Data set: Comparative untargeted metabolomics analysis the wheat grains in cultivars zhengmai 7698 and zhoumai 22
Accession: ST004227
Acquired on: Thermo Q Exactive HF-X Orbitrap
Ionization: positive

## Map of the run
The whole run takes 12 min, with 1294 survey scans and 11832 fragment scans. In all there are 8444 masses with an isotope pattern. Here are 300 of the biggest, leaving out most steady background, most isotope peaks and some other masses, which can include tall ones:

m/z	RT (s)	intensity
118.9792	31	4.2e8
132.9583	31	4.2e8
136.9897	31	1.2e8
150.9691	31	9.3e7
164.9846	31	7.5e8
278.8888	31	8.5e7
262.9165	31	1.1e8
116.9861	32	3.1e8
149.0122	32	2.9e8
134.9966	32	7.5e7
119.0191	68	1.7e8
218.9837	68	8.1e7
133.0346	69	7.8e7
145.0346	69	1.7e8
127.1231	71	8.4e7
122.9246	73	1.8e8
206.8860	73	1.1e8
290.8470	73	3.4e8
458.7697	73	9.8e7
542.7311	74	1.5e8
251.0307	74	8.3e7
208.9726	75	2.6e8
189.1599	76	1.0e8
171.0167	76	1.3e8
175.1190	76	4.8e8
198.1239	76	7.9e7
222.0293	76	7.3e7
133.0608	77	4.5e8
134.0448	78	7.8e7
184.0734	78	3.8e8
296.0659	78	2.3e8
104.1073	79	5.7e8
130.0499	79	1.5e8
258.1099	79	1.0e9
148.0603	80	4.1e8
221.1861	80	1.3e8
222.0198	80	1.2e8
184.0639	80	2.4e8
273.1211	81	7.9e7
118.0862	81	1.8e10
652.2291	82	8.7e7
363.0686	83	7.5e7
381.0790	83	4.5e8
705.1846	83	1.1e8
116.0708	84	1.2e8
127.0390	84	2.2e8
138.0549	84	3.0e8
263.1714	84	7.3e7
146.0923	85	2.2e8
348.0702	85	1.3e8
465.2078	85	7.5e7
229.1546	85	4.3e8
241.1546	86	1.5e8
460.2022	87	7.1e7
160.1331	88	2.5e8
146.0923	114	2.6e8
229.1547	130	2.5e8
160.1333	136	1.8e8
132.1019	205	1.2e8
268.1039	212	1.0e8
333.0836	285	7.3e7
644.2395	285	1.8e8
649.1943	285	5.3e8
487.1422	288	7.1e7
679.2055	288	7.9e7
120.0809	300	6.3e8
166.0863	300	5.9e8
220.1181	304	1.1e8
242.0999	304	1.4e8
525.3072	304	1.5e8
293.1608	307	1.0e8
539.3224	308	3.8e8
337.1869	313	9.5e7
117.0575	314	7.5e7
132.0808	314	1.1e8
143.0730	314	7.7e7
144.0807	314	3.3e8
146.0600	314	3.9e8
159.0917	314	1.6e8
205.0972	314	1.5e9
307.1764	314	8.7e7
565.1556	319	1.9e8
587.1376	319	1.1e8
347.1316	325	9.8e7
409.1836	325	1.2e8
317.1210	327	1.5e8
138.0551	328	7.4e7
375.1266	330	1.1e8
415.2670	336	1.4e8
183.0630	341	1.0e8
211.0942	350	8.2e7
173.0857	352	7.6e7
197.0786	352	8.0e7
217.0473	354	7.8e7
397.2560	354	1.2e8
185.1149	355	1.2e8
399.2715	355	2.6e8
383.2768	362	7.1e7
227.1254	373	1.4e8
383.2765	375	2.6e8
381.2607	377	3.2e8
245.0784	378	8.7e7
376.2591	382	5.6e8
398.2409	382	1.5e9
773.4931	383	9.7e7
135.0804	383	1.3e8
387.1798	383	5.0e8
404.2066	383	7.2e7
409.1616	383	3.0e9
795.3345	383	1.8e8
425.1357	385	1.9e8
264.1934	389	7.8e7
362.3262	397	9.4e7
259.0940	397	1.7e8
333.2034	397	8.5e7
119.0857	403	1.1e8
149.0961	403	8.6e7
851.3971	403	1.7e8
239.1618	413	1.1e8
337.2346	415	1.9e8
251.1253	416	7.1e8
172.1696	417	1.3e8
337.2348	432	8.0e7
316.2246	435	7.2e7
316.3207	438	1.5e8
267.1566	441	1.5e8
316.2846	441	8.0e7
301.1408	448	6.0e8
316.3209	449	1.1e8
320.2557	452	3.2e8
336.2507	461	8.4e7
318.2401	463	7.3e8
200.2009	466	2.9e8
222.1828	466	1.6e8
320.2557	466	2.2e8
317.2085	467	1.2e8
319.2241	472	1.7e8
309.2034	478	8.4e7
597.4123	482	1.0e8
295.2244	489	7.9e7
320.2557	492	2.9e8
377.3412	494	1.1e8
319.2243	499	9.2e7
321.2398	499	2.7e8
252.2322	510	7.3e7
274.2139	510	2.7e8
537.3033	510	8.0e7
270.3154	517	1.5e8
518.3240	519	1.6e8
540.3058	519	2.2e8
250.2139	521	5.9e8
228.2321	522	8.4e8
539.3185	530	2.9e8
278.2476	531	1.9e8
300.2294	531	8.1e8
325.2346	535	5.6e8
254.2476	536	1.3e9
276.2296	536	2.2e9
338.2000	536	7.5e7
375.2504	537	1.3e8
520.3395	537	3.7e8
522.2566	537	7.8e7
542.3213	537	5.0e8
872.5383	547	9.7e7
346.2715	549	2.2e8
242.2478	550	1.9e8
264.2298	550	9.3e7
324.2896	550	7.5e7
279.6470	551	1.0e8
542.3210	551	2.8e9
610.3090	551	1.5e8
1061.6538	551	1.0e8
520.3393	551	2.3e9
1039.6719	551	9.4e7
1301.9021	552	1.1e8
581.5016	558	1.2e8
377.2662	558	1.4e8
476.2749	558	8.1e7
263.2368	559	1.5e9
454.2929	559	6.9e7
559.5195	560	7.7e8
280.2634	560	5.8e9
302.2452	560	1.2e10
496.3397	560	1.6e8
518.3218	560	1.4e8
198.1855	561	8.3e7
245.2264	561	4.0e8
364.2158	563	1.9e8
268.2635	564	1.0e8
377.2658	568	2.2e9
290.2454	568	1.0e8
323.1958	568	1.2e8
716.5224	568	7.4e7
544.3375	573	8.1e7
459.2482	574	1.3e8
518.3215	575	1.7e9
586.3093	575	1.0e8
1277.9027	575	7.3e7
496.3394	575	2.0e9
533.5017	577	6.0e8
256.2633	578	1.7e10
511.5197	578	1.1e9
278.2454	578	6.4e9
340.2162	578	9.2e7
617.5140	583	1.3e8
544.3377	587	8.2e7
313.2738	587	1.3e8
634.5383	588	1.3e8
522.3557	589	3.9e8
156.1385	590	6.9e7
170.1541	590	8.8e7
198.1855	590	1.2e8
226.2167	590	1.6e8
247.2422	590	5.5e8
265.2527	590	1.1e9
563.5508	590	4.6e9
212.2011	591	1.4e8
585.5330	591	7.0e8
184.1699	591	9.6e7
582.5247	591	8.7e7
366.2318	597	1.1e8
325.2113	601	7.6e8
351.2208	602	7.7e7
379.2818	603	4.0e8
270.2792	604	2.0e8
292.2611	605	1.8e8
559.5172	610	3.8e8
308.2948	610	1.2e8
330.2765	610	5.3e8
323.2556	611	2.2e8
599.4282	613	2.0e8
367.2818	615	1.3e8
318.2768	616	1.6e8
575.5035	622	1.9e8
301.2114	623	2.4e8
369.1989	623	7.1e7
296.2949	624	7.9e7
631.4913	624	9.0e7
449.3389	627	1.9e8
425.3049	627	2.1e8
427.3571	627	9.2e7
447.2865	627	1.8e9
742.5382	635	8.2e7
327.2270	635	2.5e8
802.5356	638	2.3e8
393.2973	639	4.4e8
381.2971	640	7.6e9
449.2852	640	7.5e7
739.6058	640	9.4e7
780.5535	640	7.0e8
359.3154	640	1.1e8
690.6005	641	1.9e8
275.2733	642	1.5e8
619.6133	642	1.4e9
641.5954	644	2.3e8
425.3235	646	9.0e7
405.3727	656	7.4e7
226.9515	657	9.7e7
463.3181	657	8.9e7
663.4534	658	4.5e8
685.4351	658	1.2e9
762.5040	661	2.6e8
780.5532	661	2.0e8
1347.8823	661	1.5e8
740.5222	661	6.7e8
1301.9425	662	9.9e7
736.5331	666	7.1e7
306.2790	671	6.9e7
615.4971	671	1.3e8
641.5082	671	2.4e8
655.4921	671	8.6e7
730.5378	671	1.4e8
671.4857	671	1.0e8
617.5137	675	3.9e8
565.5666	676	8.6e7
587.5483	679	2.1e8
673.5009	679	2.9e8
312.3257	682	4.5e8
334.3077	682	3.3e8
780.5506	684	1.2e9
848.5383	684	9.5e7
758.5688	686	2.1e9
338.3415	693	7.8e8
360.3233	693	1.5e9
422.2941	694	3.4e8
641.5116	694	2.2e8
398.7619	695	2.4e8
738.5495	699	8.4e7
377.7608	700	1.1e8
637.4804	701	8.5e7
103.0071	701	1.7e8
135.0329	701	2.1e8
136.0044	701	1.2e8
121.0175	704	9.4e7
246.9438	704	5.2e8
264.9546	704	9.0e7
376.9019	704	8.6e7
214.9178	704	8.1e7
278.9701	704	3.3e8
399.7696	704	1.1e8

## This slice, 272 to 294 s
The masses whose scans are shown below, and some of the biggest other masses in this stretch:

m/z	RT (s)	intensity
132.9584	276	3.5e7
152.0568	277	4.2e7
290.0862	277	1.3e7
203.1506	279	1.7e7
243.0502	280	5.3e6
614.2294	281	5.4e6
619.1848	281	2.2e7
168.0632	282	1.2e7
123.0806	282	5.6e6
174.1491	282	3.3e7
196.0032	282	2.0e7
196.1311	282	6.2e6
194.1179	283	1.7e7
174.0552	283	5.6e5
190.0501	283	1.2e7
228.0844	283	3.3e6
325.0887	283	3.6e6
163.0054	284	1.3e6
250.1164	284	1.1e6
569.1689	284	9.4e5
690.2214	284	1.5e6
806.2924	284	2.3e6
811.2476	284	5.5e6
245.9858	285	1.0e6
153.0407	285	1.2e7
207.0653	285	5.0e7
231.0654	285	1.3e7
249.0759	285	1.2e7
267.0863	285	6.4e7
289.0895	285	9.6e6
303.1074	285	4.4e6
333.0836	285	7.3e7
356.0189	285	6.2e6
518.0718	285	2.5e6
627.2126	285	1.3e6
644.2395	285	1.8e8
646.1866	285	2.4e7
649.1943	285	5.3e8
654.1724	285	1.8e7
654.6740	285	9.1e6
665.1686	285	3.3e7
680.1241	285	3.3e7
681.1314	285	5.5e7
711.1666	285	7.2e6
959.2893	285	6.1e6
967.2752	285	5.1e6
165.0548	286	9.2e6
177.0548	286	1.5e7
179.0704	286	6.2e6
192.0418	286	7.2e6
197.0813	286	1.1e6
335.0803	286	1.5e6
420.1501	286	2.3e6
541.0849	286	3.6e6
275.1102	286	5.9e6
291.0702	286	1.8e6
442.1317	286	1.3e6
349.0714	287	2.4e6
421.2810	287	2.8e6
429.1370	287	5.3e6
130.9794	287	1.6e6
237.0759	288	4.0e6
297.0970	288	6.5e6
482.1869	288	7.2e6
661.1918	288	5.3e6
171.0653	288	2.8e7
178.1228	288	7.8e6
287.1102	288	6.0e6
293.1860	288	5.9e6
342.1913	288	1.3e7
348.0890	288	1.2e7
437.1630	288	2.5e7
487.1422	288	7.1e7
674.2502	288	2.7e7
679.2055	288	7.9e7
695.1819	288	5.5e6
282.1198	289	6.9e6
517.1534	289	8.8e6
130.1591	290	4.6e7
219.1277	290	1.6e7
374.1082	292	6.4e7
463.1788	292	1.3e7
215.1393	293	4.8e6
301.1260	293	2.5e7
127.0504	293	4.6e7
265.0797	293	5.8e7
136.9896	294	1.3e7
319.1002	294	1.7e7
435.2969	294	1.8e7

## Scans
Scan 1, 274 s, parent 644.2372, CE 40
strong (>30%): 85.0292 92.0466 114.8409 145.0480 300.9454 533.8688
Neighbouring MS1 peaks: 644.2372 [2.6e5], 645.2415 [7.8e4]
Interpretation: Tentative composition C25H42NO18+. A better scan would help confirm this. Much of the strong signal is not assigned to this ion.

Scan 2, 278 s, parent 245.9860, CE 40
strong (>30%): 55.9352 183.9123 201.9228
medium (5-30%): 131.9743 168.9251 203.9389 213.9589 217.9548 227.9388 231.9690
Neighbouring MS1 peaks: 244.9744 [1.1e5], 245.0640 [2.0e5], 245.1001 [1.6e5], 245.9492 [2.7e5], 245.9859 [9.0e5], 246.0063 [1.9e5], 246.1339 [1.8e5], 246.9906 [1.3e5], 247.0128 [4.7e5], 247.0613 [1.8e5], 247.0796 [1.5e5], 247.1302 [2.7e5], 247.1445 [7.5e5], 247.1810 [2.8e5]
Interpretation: Likely inorganic or metal-containing ion.

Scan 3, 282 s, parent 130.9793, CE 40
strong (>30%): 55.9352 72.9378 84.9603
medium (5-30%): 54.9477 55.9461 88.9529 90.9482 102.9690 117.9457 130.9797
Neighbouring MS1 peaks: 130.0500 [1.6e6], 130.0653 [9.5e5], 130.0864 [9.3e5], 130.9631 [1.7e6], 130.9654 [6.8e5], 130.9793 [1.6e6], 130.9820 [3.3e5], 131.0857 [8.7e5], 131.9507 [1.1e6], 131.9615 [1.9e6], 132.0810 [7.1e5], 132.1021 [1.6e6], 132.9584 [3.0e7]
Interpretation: Likely inorganic or metal-containing ion. The spectrum may be mixed.

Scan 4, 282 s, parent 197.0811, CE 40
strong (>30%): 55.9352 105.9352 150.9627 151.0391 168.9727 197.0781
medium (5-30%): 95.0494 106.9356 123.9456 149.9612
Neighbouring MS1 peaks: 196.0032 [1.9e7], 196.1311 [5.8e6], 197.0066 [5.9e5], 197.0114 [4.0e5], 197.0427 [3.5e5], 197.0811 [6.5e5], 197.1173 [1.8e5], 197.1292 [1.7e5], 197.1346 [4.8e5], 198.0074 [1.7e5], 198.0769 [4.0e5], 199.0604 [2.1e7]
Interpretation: Losses from the precursor: C2H6O to 151.0391. Low-mass fragments fit 95.0494 C6H7O+. The spectrum may be mixed.

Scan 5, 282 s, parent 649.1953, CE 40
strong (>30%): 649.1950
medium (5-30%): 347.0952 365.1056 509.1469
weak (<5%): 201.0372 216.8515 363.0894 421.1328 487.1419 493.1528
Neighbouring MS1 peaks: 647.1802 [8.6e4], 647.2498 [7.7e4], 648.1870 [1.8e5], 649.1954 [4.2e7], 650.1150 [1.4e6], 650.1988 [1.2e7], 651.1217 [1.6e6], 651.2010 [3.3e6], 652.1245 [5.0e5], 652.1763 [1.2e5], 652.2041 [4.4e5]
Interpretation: Appears at about the same time as scan 1, and together they fit one molecule, C25H38O18, as [M+NH4]+ there and [M+Na]+ here. [M+Na]+ of C25H38O18; a weak lead is COc1cc(OC2OC(COC3OC(COC4OC(CO)C(O)C(O)C4O)C(O)C(O)C3O)C(O)C(O)C2O)ccc1O or something close to it.
Peak formulas, by exact mass:
m/z 649.1950 C25H38NaO18+ (precursor)
m/z 509.1469 C18H30NaO15+
m/z 493.1528 C18H30NaO14+
m/z 487.1419 C19H28NaO13+
m/z 421.1328 C15H26NaO12+
m/z 365.1056 C12H22NaO11+
m/z 363.0894 C12H20NaO11+
m/z 347.0952 C12H20NaO10+
m/z 201.0372 C6H10NaO6+

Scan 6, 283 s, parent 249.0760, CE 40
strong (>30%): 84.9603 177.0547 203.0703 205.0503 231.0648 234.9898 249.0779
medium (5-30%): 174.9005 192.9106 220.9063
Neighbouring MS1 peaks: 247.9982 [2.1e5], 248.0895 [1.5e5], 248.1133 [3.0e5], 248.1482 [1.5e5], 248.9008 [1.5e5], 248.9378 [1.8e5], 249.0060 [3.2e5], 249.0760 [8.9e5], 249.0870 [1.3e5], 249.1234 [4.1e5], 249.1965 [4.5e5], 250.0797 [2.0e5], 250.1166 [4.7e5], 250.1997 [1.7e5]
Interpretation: Losses from the precursor: H2O to 231.0648, CH2O2 to 203.0703. The spectrum may be mixed.

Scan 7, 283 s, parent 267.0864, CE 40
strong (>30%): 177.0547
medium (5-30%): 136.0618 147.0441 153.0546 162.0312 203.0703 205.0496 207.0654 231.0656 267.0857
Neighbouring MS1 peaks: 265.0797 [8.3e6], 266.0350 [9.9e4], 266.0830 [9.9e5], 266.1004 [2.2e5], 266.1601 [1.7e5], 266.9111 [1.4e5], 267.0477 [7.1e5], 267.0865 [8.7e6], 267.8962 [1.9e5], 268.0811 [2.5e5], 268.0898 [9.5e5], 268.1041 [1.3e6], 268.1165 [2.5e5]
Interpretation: Ion formula C13H15O6+; adduct and structure open.
Peak formulas, by exact mass:
m/z 267.0857 C13H15O6+ (precursor)
m/z 231.0656 C13H11O4+
m/z 207.0654 C11H11O4+
m/z 205.0496 C11H9O4+
m/z 203.0703 C12H11O3+
m/z 177.0547 C10H9O3+
m/z 153.0546 C8H9O3+
m/z 147.0441 C9H7O2+

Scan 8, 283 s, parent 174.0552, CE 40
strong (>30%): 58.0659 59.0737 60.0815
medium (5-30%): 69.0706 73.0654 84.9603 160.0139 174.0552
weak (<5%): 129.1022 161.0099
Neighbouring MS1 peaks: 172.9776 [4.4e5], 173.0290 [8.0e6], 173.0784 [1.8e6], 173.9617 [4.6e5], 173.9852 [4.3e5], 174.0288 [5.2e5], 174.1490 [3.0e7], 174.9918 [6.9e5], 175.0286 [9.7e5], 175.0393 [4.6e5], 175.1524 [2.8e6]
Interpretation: Low-mass fragments fit 60.0815 C3H10N+. The spectrum may be mixed.

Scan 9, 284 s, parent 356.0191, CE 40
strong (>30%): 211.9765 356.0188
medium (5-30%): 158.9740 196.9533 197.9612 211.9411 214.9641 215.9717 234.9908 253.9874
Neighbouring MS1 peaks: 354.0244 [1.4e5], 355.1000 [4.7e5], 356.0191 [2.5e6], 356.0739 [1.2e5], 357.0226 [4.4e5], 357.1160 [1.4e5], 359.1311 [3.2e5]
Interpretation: Likely inorganic or metal-containing ion.

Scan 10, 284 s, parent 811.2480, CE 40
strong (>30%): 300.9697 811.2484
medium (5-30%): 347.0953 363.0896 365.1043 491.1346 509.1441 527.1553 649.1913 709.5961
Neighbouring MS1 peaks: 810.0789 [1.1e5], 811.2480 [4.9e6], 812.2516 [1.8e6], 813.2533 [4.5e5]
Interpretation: Tentative composition C31H48NaO23+. This ion alone may not settle the call.

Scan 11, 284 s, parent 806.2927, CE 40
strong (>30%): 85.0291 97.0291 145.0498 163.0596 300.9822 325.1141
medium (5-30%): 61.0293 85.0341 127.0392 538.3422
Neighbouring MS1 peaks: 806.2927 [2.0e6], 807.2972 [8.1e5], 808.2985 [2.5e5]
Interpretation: Tentative composition C31H52NO23+.
Peak formulas, by exact mass:
m/z 325.1141 C12H21O10+
m/z 145.0498 C6H9O4+
m/z 127.0392 C6H7O3+
m/z 97.0291 C5H5O2+
m/z 85.0291 C4H5O2+
m/z 61.0293 C2H5O2+

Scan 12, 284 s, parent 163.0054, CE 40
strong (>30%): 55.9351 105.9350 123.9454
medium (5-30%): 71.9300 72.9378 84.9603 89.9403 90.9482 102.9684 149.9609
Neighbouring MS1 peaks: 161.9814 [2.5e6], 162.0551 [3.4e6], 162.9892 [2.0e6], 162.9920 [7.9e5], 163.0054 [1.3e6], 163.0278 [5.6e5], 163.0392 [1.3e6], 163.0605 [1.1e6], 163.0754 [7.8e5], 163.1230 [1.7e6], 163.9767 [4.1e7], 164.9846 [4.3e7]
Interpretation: Likely inorganic or metal-containing ion. The spectrum may be mixed.

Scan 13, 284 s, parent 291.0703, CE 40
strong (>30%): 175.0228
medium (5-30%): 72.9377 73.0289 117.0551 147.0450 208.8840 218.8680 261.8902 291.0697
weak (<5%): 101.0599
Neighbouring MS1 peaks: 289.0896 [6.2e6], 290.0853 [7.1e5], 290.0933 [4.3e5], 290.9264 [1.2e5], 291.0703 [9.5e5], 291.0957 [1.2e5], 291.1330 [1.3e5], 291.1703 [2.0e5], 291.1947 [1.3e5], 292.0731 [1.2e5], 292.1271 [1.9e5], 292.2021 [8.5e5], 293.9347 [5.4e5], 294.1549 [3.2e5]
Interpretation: Low-mass fragments fit 117.0551 C5H9O3+, 73.0289 C3H5O2+. Formula candidates: C10H12N4NaO5+, score 0.11.

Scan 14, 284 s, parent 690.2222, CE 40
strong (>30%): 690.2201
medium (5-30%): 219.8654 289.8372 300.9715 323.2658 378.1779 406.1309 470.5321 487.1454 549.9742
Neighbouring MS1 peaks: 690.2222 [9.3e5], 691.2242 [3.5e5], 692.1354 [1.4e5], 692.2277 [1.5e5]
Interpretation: Ion formula C27H41NNaO18+; adduct and structure open. This ion alone may not settle the call.

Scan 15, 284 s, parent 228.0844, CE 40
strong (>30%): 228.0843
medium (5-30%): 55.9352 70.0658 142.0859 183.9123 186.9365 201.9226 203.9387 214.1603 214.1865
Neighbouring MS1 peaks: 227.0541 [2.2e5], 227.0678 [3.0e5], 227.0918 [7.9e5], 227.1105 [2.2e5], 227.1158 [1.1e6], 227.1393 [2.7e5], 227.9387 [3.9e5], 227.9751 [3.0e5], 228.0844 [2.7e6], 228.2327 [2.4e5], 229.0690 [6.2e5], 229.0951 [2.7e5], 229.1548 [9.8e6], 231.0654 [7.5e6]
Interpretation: Low-mass fragments fit 70.0658 C4H8N+.

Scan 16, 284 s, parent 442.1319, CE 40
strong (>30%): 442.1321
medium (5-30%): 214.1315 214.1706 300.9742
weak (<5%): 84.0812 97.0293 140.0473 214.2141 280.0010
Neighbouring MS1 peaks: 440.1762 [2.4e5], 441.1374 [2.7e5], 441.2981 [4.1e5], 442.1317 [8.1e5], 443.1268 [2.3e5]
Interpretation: Likely formula C17H25NO11 ([M+Na]+, ion C17H25NNaO11+). Class: Fatty Acyls. This ion alone may not settle the call.
Peak formulas, by exact mass:
m/z 442.1321 C17H25NNaO11+ (precursor)
m/z 140.0473 C8H7NNa+
m/z 97.0293 C5H5O2+
m/z 84.0812 C5H10N+

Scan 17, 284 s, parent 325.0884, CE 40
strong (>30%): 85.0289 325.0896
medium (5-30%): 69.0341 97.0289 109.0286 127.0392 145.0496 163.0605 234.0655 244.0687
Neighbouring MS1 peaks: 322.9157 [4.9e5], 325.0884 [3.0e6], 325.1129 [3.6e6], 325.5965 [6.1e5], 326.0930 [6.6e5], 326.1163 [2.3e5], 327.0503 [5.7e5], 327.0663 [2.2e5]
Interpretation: Tentative composition C13H18NaO8+. A better scan would help confirm this. The spectrum may be mixed.
Peak formulas, by exact mass:
m/z 325.0896 C13H18NaO8+ (precursor)
m/z 163.0605 C6H11O5+
m/z 145.0496 C6H9O4+
m/z 127.0392 C6H7O3+
m/z 109.0286 C6H5O2+
m/z 97.0289 C5H5O2+
m/z 85.0289 C4H5O2+
m/z 69.0341 C4H5O+

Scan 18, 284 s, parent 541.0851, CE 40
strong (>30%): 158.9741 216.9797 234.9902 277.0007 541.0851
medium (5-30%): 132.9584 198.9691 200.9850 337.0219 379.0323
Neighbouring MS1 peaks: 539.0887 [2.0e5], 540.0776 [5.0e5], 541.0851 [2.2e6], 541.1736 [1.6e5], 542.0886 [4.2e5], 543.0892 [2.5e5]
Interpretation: Losses from the precursor: C6H10O5 to 379.0323, C12H20O10 to 216.9797. Formula candidates: C18H22N4NaO12S+, score 0.23.

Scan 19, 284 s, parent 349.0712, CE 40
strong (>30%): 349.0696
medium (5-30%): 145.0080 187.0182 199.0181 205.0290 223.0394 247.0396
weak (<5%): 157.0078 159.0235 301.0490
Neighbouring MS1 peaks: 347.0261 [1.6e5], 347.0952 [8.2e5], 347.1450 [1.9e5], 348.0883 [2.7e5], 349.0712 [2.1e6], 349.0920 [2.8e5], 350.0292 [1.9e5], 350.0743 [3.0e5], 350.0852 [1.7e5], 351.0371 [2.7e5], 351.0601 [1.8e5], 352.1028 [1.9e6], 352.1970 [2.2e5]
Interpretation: Losses from the precursor: C6H10O5 to 187.0182.

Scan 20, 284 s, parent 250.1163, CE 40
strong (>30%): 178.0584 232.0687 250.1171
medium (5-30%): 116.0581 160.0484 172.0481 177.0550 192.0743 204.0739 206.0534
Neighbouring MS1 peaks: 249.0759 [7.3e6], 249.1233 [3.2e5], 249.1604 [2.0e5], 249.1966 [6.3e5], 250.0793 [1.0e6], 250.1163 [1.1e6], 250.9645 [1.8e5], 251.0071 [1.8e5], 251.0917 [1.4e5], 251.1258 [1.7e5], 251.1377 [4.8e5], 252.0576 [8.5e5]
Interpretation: Losses from the precursor: C2H6O to 204.0739.

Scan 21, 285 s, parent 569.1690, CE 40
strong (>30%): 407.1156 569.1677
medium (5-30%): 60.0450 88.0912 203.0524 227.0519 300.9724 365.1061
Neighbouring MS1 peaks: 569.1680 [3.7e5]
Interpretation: Likely formula C20H34O17 ([M+Na]+, ion C20H34NaO17+).
Peak formulas, by exact mass:
m/z 569.1677 C20H34NaO17+ (precursor)
m/z 407.1156 C14H24NaO12+
m/z 365.1061 C12H22NaO11+
m/z 203.0524 C6H12NaO6+

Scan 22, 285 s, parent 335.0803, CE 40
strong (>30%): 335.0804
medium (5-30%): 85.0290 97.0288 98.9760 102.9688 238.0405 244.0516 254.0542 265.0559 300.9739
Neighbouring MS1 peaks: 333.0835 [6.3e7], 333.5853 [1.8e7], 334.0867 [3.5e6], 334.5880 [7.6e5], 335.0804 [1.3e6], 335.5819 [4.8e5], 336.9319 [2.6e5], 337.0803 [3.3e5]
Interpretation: Low-mass fragments fit 97.0288 C5H5O2+, 85.0290 C4H5O2+.

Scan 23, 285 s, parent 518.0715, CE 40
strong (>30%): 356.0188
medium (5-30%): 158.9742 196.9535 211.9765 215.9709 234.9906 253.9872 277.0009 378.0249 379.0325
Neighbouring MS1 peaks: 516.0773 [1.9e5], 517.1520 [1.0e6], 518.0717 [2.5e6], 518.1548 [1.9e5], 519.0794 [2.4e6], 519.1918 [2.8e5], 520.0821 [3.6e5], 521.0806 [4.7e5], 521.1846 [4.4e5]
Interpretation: Likely inorganic or metal-containing ion.

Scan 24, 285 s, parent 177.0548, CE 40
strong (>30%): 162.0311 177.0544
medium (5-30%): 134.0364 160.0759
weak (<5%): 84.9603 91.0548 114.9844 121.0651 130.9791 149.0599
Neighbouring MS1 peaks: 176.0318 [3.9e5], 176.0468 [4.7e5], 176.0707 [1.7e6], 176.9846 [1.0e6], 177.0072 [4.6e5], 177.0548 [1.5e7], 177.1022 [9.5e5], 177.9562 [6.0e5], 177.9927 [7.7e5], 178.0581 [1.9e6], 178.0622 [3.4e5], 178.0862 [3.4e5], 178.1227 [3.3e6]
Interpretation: Ion formula C10H9O3+; adduct and structure open.
Peak formulas, by exact mass:
m/z 177.0544 C10H9O3+ (precursor)
m/z 162.0311 C9H6O3+•
m/z 149.0599 C9H9O2+
m/z 134.0364 C8H6O2+•
m/z 121.0651 C8H9O+
m/z 91.0548 C7H7+

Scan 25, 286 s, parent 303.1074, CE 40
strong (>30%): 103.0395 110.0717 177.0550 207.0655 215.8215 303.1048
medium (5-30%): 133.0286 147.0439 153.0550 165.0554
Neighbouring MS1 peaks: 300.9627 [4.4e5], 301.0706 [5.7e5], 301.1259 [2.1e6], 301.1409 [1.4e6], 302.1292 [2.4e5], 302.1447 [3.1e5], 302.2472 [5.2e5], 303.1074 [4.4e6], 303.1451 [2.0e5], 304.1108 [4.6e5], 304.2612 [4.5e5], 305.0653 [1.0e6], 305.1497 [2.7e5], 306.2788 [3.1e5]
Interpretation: Likely formula C13H18O8 ([M+H]+, ion C13H19O8+).
Peak formulas, by exact mass:
m/z 303.1048 C13H19O8+ (precursor)
m/z 207.0655 C11H11O4+
m/z 177.0550 C10H9O3+
m/z 165.0554 C9H9O3+
m/z 153.0550 C8H9O3+
m/z 147.0439 C9H7O2+
m/z 133.0286 C8H5O2+
m/z 103.0395 C4H7O3+

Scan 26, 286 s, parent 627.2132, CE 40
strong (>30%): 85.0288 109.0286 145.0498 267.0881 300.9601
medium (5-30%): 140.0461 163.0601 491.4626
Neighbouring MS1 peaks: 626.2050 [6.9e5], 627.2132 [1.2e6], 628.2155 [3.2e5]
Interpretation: Elutes with scan 5, and together they fit one molecule, C25H38O18, as [M+Na]+ there and [M+H]+ here. So this ion is probably C25H39O18+.
Possible structures for C25H38O18 [M+H]+ (probability):
COc1cc(OC2OC(COC3OC(COC4OC(CO)C(O)C(O)C4O)C(O)C(O)C3O)C(O)C(O)C2O)ccc1O: 0.12
COc1cc(O)ccc1OC1OC(COC2OC(COC3OC(CO)C(O)C(O)C3O)C(O)C(O)C2O)C(O)C(O)C1O: 0.04
something else: 0.84
Peak formulas, by exact mass:
m/z 267.0881 C13H15O6+
m/z 163.0601 C6H11O5+
m/z 145.0498 C6H9O4+
m/z 109.0286 C6H5O2+
m/z 85.0288 C4H5O2+

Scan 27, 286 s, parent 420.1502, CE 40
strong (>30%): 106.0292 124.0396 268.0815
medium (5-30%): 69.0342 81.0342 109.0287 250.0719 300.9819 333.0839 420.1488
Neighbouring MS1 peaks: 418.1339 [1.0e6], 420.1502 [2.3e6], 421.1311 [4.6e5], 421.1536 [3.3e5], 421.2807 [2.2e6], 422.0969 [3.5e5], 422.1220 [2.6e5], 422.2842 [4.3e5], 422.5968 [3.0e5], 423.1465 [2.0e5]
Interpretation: Appears at about the same time as scan 16, and the two masses fit one molecule, C17H25NO11, as [M+Na]+ there and [M+H]+ here. The ion is then C17H26NO11+.
Possible structures for C17H25NO11 [M+H]+ (probability):
O=C(OCC1OC(OCC(O)C(O)C(O)CO)C(O)C(O)C1O)c1cccnc1 (in silico): 0.16
O=C(OCC1OC(OC(C(O)CO)C(O)CO)C(O)C(O)C1O)c1cccnc1 (in silico): 0.03
O=C(OCC1OC(OC(CO)C(O)C(O)CO)C(O)C(O)C1O)c1cccnc1 (in silico): 0.03
something else: 0.78
Peak formulas, by exact mass:
m/z 420.1488 C17H26NO11+ (precursor)
m/z 333.0839 C13H17O10+
m/z 268.0815 C12H14NO6+
m/z 124.0396 C6H6NO2+
m/z 109.0287 C6H5O2+
m/z 106.0292 C6H4NO+
m/z 81.0342 C5H5O+
m/z 69.0342 C4H5O+

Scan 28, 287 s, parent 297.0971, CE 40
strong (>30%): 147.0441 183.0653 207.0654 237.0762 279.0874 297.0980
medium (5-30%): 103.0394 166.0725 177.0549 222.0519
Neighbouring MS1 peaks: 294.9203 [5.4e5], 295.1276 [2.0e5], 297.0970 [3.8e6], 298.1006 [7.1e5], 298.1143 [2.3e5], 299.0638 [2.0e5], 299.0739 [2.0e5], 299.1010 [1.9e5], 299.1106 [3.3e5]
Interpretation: Tentative composition C14H17O7+.
Peak formulas, by exact mass:
m/z 297.0980 C14H17O7+ (precursor)
m/z 279.0874 C14H15O6+
m/z 237.0762 C12H13O5+
m/z 207.0654 C11H11O4+
m/z 183.0653 C9H11O4+
m/z 177.0549 C10H9O3+
m/z 147.0441 C9H7O2+
m/z 103.0394 C4H7O3+

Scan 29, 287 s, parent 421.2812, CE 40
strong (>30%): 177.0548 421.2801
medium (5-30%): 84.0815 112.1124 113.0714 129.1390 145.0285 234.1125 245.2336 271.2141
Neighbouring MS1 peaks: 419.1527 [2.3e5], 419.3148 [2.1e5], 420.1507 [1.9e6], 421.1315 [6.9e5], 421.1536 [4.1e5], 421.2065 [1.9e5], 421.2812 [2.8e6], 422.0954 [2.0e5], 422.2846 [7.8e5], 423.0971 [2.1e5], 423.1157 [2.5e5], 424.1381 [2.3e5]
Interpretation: Likely formula C22H36N4O4 ([M+H]+, ion C22H37N4O4+).
Possible structures for C22H36N4O4 [M+H]+ (probability):
COc1cc(C=CC(=O)N(CCCN)CCCCNCCCNC(C)=O)ccc1O (in silico): 0.06
COc1cc(C=CC(=O)NCCCNCCCCNCCCNC(C)=O)ccc1O (in silico): 0.05
something else: 0.89
Peak formulas, by exact mass:
m/z 421.2801 C22H37N4O4+ (precursor)
m/z 271.2141 C13H27N4O2+
m/z 245.2336 C12H29N4O+
m/z 234.1125 C13H16NO3+
m/z 177.0548 C10H9O3+
m/z 145.0285 C9H5O2+
m/z 129.1390 C7H17N2+
m/z 113.0714 C5H9N2O+
m/z 112.1124 C7H14N+
m/z 84.0815 C5H10N+

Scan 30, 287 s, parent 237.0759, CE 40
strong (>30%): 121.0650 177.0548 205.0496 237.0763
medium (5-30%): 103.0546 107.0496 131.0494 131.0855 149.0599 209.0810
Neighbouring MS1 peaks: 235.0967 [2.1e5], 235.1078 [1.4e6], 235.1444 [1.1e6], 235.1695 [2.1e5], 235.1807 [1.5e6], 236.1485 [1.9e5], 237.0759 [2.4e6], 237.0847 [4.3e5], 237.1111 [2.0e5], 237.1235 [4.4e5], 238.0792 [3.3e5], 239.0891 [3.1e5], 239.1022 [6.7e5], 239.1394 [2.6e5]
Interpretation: Ion formula C12H13O5+; adduct and structure open.
Peak formulas, by exact mass:
m/z 237.0763 C12H13O5+ (precursor)
m/z 209.0810 C11H13O4+
m/z 205.0496 C11H9O4+
m/z 177.0548 C10H9O3+
m/z 149.0599 C9H9O2+
m/z 131.0855 C10H11+
m/z 131.0494 C9H7O+
m/z 121.0650 C8H9O+
m/z 107.0496 C7H7O+
m/z 103.0546 C8H7+

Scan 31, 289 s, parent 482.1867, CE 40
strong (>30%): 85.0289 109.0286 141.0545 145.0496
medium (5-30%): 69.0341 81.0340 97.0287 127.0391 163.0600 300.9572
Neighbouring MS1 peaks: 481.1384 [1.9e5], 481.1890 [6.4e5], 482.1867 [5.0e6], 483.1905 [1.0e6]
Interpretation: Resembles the [M+NH4]+ spectrum of Orcinol gentiobioside (Cc1cc(O)cc(OC2OC(COC3OC(CO)C(O)C(O)C3O)C(O)C(O)C2O)c1, m/z 466.1919); the precursor differs by +O. That gives C19H28O13 ([M+NH4]+). Reads as an extra oxygen (hydroxylated or oxidized form). Treat the relationship as a lead only.
Peak formulas, by exact mass:
m/z 163.0600 C6H11O5+
m/z 145.0496 C6H9O4+
m/z 141.0545 C7H9O3+
m/z 127.0391 C6H7O3+
m/z 109.0286 C6H5O2+
m/z 97.0287 C5H5O2+
m/z 85.0289 C4H5O2+
m/z 81.0340 C5H5O+
m/z 69.0341 C4H5O+

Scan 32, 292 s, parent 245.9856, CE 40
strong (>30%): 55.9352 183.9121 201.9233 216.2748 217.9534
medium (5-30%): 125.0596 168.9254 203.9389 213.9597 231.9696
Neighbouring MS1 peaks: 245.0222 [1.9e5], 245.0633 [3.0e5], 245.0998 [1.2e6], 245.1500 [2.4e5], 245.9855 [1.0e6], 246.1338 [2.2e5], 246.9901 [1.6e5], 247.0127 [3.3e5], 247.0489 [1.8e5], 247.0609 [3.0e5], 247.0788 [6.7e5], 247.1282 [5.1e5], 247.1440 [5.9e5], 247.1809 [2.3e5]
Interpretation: Likely inorganic or metal-containing ion.

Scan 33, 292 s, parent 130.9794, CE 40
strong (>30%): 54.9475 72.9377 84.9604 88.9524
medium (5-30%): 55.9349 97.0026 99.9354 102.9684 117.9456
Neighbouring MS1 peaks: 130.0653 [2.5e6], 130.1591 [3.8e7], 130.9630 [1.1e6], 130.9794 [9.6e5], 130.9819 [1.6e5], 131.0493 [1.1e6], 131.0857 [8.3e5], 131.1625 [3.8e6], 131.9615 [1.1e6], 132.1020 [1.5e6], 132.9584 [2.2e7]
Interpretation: Likely inorganic or metal-containing ion. The spectrum may be mixed.

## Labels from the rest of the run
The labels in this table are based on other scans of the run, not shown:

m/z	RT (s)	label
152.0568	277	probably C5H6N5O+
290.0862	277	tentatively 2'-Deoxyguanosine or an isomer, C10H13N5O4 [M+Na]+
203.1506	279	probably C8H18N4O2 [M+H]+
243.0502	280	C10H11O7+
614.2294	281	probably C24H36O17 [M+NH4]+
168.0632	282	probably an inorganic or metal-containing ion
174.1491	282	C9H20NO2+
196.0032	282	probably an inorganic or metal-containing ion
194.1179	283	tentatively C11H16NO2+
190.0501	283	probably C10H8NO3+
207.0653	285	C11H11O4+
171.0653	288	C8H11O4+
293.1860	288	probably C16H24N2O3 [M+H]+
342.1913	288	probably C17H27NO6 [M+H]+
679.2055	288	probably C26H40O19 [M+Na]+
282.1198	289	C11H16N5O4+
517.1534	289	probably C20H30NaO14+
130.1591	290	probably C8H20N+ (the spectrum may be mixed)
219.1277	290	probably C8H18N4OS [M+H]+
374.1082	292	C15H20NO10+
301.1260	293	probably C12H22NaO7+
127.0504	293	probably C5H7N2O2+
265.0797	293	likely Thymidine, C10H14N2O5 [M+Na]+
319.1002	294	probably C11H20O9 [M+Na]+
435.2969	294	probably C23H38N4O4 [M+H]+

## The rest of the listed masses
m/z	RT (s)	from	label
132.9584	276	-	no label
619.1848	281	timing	probably [M+Na]+ of the molecule that gives 614.2294 (C24H36O17)
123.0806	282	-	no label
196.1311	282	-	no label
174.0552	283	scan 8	no label
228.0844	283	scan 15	no label
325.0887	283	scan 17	tentatively C13H18NaO8+ (the spectrum may be mixed)
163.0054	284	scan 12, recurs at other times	probably an inorganic or metal-containing ion (perhaps background, or a peak's tail)
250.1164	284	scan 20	no label
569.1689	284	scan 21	probably C20H34O17 [M+Na]+
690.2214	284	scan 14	probably C27H41NNaO18+
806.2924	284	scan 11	tentatively C31H52NO23+
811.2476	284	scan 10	tentatively C31H48NaO23+
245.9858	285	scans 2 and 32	probably an inorganic or metal-containing ion
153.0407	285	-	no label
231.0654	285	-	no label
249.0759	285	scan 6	no label
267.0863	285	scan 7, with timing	probably [M+H-2H2O]+ of the molecule that gives 303.1074 (C13H18O8)
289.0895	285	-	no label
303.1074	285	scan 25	probably C13H18O8 [M+H]+
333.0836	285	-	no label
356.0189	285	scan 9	probably an inorganic or metal-containing ion
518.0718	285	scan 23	probably an inorganic or metal-containing ion
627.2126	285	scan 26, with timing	probably [M+H]+ of the molecule that gives 649.1943 (C25H38O18)
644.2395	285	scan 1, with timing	probably [M+NH4]+ of the molecule that gives 649.1943 (C25H38O18)
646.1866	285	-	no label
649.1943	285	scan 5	tentatively COc1cc(OC2OC(COC3OC(COC4OC(CO)C(O)C(O)C4O)C(O)C(O)C3O)C(O)C(O)C2O)ccc1O or an isomer, C25H38O18 [M+Na]+
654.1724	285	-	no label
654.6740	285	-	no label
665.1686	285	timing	probably [M+K]+ of the molecule that gives 649.1943 (C25H38O18)
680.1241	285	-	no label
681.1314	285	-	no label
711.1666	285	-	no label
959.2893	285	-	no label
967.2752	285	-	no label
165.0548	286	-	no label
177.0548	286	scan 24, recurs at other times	C10H9O3+ (perhaps background, or a peak's tail)
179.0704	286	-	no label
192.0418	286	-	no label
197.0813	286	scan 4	no label
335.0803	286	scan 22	no label
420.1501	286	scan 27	probably C17H25NO11 [M+H]+
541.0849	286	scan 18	no label
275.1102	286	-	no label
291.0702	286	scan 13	no label
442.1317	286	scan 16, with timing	probably [M+Na]+ of the molecule that gives 420.1501 (C17H25NO11)
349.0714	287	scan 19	no label
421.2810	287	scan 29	probably C22H36N4O4 [M+H]+
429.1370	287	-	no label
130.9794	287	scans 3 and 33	probably an inorganic or metal-containing ion
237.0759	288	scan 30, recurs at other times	C12H13O5+ (perhaps background, or a peak's tail)
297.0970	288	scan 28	tentatively C14H17O7+
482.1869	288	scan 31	probably C19H28O13 [M+NH4]+
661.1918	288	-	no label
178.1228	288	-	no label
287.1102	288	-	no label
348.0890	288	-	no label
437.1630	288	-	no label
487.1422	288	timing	probably [M+Na]+ of the molecule that gives 482.1869 (C19H28O13)
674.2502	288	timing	probably [M+NH4]+ of the molecule that gives 679.2055 (C26H40O19)
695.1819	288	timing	probably [M+K]+ of the molecule that gives 679.2055 (C26H40O19)
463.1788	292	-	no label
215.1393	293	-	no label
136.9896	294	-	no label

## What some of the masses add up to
- At 281 s, 2 masses probably come from one molecule, C24H36O17: 614.2294 [M+NH4]+ and 619.1848 [M+Na]+.
- At 285 s, 4 masses probably come from one molecule, tentatively COc1cc(OC2OC(COC3OC(COC4OC(CO)C(O)C(O)C4O)C(O)C(O)C3O)C(O)C(O)C2O)ccc1O or an isomer (C25H38O18): 649.1943 [M+Na]+, 627.2126 [M+H]+, 644.2395 [M+NH4]+ and 665.1686 [M+K]+.
- At 285 s, 2 masses probably come from one molecule, C13H18O8: 303.1074 [M+H]+ and 267.0863 [M+H-2H2O]+.
- At 286 s, 2 masses probably come from one molecule, C17H25NO11: 420.1501 [M+H]+ and 442.1317 [M+Na]+.
- At 288 s, 2 masses probably come from one molecule, C19H28O13: 482.1869 [M+NH4]+ and 487.1422 [M+Na]+.
- At 288 s, 3 masses probably come from one molecule, C26H40O19: 679.2055 [M+Na]+, 674.2502 [M+NH4]+ and 695.1819 [M+K]+.